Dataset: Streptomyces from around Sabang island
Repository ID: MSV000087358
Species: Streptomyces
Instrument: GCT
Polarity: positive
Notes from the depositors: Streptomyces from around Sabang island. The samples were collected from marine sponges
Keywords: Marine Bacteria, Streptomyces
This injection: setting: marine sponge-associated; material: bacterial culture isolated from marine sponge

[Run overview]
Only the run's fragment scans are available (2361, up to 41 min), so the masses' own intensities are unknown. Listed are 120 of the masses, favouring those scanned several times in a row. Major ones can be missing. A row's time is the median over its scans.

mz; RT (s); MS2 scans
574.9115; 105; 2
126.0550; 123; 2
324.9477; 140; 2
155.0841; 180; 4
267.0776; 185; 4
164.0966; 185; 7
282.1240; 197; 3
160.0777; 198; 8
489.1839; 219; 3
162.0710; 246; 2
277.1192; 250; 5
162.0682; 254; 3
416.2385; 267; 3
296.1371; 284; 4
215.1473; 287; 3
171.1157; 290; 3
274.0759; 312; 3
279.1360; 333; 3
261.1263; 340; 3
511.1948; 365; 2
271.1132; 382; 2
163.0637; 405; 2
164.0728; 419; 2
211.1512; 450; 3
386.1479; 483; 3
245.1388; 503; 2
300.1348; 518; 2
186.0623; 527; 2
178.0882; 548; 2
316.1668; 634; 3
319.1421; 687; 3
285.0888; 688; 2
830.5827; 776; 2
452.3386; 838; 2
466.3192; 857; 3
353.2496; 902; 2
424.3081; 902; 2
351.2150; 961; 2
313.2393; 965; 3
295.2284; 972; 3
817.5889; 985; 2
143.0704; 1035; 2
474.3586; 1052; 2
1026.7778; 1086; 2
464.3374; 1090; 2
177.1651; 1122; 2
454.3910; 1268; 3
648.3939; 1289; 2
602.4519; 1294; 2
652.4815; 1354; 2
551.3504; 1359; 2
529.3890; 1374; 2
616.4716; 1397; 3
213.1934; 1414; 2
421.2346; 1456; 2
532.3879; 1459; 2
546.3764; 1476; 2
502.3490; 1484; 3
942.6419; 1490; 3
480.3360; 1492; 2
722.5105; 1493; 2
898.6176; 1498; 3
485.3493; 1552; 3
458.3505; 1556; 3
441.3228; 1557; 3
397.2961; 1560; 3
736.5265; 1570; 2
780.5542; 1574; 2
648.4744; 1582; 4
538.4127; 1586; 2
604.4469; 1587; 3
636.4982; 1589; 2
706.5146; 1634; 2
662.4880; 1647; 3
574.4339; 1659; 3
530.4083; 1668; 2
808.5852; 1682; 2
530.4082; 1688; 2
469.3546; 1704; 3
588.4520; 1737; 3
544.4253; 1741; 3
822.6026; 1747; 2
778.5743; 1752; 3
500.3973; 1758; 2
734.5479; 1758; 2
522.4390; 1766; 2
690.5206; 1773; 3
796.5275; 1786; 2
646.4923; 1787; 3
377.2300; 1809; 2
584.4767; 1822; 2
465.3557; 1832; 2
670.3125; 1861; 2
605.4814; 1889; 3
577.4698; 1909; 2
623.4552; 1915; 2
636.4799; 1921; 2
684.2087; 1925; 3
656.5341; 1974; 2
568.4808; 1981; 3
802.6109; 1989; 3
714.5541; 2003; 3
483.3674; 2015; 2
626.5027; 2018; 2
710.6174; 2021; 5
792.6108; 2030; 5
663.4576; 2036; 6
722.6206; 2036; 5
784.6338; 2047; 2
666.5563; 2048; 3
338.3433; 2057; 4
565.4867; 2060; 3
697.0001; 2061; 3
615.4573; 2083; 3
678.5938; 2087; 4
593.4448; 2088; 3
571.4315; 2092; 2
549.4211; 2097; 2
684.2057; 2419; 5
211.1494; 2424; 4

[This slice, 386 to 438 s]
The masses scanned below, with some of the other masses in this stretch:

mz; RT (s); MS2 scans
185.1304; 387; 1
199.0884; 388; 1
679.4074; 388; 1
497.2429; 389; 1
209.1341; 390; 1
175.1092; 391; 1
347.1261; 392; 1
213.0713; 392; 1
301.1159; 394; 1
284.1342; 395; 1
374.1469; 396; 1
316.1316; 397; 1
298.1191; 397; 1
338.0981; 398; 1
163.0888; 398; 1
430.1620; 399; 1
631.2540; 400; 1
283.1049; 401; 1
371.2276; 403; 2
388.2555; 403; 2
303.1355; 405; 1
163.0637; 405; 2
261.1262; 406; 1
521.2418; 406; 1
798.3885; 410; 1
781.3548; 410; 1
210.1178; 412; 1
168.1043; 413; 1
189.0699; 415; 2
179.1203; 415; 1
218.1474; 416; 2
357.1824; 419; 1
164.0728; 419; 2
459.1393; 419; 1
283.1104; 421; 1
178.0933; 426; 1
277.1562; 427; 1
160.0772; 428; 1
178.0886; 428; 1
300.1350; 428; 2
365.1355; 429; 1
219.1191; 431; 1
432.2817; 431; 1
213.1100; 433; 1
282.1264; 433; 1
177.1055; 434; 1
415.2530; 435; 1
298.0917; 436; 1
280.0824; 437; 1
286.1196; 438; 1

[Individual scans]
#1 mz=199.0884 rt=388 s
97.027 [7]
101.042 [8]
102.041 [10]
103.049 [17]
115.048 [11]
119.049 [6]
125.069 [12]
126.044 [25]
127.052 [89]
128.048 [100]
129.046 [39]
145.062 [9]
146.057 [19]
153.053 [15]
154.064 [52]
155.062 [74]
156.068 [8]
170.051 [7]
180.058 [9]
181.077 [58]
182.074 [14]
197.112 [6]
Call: Ion formula probably C12H11N2O+. This spectrum alone may not be enough to confirm it. Much of the strong signal is not assigned to this ion.

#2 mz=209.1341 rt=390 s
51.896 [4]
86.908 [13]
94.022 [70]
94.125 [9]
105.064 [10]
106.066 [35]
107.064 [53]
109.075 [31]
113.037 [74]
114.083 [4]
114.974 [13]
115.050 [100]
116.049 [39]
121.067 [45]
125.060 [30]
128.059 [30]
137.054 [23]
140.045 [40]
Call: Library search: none. Formula: undetermined.

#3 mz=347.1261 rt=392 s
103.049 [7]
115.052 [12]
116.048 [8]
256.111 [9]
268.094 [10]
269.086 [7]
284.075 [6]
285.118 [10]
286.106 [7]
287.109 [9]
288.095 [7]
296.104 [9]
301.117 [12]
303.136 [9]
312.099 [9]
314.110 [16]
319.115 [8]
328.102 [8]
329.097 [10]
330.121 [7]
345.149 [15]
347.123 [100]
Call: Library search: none. Formula: undetermined. Neutral losses: CO2 to 303.136. Small ions: 103.049 C3H7N2O2+.

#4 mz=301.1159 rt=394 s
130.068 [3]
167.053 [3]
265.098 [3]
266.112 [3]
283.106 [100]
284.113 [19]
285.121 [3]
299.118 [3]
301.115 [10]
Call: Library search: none. Candidate ion formulas, none certain: C17H15F2N2O+, score 0.77; C11H17N4O6+, score 0.22. If right, neutral C17H14F2N2O, [M+H]+. Neutral losses: H2O to 283.106.

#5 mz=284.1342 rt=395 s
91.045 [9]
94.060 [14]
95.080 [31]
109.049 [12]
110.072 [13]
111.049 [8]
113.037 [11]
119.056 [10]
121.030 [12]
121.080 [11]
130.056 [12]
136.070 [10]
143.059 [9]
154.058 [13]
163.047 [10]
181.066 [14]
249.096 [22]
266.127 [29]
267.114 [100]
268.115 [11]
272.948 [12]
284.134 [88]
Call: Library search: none. Formula: undetermined. Neutral losses: H2O + NH3 to 249.096. Small ions: 109.049 C3H9O4+.

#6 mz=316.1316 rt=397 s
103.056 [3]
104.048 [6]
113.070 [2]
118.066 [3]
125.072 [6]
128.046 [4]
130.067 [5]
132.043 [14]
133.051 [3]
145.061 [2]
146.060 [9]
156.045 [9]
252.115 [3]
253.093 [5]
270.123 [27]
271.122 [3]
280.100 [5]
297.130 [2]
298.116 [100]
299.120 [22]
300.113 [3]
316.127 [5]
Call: Ion C16H18N3O4+, likely [M+H]+ of C16H17N3O4; structure open.

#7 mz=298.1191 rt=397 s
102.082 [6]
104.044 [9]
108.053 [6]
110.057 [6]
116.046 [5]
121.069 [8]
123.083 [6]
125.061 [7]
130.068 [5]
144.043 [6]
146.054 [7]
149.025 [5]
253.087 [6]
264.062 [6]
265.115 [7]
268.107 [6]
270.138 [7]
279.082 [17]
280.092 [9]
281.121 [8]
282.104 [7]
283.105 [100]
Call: Ion formula probably C16H16N3O3+. Another ion of the same compound would help confirm this.

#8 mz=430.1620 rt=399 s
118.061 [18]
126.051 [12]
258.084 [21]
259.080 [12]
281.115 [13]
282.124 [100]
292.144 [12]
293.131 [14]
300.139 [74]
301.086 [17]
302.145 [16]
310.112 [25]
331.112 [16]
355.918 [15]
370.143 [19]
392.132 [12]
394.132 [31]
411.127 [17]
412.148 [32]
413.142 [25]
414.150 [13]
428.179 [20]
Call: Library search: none. Candidate ion formulas, none certain: C22H22F2N3O4+, score 0.32. Neutral losses: H2O to 412.148.

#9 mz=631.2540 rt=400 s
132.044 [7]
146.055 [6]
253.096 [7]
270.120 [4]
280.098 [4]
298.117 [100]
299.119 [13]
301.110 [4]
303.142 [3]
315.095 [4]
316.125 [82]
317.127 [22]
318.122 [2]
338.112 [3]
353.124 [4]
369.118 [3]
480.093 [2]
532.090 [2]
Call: Appears at about the same time as scan 6, and together they fit one molecule, C16H17N3O4, as [M+H]+ there and [2M+H]+ here. So this ion is probably C32H35N6O8+.
Peak formulas, by exact mass:
  132.044 = C8H6NO+
  298.117 = C11H16N5O5+
  315.095 = C11H15N4O7+
  316.125 = C11H18N5O6+

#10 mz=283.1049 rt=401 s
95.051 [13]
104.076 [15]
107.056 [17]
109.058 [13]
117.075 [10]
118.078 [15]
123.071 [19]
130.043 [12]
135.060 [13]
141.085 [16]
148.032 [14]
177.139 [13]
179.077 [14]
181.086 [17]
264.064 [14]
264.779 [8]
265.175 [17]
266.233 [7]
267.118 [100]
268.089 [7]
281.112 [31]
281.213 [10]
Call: Ion formula probably C14H16N2NaO3+. Another ion of the same compound would help confirm this. Much of the strong signal is not assigned to this ion.

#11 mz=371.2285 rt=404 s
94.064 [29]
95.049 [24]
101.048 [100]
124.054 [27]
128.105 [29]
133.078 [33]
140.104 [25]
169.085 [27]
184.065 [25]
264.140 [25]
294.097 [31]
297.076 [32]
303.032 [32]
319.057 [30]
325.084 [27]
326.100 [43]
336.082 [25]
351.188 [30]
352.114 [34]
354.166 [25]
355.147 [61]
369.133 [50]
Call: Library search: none. Formula: undetermined.

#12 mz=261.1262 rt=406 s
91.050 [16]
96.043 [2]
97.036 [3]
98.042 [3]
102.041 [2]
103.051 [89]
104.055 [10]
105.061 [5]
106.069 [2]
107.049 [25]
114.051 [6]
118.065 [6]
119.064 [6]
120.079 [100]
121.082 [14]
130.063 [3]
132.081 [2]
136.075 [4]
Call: Ion formula probably C14H17N2O3+. (p = 0.79).
Peak formulas, by exact mass:
  91.050 = C2H7N2O2+
  103.051 = C3H7N2O2+
  107.049 = C7H7O+
  118.065 = C8H8N+

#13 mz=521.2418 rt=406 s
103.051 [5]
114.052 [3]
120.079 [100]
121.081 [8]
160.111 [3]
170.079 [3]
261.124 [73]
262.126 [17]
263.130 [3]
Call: Ion formula C28H33N4O6+; adduct and structure open. (p = 0.98). Likely class: Carboxylic acids and derivatives.
Peak formulas, by exact mass:
  103.051 = C3H7N2O2+
  261.124 = C14H17N2O3+

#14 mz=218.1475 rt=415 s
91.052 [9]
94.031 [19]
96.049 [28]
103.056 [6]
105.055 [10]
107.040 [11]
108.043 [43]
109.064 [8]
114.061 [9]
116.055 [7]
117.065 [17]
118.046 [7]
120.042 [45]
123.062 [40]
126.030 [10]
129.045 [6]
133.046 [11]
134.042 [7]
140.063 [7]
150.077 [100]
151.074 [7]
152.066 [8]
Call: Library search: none. Formula: undetermined.

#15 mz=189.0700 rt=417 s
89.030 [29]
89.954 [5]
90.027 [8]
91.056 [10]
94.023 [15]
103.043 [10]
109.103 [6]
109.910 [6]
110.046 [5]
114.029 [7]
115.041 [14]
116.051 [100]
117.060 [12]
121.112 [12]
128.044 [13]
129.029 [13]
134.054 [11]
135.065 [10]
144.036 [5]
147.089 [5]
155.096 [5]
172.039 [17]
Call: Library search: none. Formula: undetermined. Small ions: 109.103 C8H13+.

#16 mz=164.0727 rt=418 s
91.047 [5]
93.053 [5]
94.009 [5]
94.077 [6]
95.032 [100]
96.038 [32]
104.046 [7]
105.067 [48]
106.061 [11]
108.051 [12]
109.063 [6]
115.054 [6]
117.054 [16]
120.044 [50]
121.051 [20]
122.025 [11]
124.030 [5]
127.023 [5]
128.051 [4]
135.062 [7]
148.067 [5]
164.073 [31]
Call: Ion C9H10NO2+, likely [M+H]+ of C9H9NO2; structure open. Much of the strong signal is not assigned to this ion.

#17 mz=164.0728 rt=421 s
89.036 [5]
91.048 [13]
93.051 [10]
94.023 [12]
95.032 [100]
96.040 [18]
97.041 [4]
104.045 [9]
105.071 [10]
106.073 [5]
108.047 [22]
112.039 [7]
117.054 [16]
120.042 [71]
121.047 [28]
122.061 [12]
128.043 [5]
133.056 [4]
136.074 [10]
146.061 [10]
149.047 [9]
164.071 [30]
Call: Ion C9H10NO2+, likely [M+H]+ of C9H9NO2; structure open. Much of the strong signal is not assigned to this ion.

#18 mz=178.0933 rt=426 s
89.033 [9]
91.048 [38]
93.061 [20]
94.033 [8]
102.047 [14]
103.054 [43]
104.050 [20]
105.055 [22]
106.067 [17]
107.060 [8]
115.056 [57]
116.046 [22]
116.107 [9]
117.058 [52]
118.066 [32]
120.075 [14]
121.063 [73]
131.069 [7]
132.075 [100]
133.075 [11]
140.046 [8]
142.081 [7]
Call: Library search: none. Formula: undetermined.

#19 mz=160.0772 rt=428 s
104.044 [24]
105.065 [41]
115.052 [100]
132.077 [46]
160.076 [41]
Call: Ion formula probably C10H10NO+. Much of the strong signal is not assigned to this ion.

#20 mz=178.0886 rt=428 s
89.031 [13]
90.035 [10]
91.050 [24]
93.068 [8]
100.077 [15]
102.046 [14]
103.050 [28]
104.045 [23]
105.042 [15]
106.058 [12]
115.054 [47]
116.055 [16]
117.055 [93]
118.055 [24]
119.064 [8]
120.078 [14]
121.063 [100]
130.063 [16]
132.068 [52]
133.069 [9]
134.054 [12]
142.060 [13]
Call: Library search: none. Formula: undetermined. Small ions: 90.035 C6H4N+.

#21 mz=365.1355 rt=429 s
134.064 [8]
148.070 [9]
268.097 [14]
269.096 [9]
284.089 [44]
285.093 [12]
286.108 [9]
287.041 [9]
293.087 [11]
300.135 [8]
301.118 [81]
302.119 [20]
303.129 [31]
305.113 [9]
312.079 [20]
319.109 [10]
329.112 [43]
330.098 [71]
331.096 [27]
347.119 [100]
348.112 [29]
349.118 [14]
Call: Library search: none. Formula: undetermined. Neutral losses: H2O + NH3 to 330.098, 2 H2O to 329.112, CH2O2 + H2O to 301.118.

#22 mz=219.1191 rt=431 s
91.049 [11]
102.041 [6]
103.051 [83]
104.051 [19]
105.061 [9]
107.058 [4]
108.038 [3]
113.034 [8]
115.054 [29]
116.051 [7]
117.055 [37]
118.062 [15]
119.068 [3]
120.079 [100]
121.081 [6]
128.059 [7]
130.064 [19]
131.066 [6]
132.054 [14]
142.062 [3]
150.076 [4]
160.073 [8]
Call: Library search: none. Formula: undetermined.

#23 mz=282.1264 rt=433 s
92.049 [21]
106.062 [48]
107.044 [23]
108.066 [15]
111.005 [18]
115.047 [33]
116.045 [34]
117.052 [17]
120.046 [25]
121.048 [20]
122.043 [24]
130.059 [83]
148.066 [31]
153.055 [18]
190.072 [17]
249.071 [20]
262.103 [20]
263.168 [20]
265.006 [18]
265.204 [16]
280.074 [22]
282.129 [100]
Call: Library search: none. Formula: undetermined. Small ions: 108.066 C3H10NO3+, 92.049 C6H6N+.

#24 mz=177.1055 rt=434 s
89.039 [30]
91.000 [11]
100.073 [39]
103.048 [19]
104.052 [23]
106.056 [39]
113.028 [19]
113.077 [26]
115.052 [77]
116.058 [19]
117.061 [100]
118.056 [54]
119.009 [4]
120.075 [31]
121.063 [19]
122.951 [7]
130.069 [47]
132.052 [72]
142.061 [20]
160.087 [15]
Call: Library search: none. Formula: undetermined.

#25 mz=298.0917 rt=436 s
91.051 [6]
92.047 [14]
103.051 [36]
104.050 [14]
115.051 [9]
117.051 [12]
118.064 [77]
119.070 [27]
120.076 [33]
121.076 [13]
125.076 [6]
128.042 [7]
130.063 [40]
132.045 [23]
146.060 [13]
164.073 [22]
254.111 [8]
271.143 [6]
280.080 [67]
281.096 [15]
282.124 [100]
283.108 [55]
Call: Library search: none. Formula: undetermined. Neutral losses: H2O to 280.080. Small ions: 104.050 C7H6N+.

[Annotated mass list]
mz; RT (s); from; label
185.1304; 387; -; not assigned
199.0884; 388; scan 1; tentatively C12H11N2O+ (the spectrum may be mixed)
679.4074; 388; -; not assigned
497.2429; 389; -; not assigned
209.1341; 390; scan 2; not assigned
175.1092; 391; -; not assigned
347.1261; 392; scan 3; not assigned
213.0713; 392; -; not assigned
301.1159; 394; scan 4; not assigned
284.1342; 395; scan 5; not assigned
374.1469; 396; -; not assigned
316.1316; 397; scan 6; probably C16H17N3O4 [M+H]+
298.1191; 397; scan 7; tentatively C16H16N3O3+
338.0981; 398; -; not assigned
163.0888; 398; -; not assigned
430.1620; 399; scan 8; not assigned
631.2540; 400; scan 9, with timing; probably [2M+H]+ of the molecule that gives 316.1316 (C16H17N3O4)
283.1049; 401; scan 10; tentatively C14H16N2NaO3+ (the spectrum may be mixed)
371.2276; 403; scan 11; not assigned
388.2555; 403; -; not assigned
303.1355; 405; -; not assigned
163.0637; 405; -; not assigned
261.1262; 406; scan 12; tentatively C14H17N2O3+
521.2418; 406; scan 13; C28H33N4O6+
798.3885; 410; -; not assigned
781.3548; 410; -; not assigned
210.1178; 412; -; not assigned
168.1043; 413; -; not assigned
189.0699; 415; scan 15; not assigned
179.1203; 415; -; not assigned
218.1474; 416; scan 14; not assigned
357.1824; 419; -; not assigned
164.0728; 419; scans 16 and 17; probably C9H9NO2 [M+H]+ (the spectrum may be mixed)
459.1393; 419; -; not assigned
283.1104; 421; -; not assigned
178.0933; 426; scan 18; not assigned
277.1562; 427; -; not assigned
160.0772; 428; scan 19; tentatively C10H10NO+ (the spectrum may be mixed)
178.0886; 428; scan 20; not assigned
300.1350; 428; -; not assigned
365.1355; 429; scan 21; not assigned
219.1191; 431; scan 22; not assigned
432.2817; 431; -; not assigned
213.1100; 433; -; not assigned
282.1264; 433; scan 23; not assigned
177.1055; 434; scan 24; not assigned
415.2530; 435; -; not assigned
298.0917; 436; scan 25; not assigned
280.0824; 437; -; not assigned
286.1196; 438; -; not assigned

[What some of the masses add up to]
- At 397 s, 2 masses probably come from one molecule, C16H17N3O4: 316.1316 [M+H]+ and 631.2540 [2M+H]+.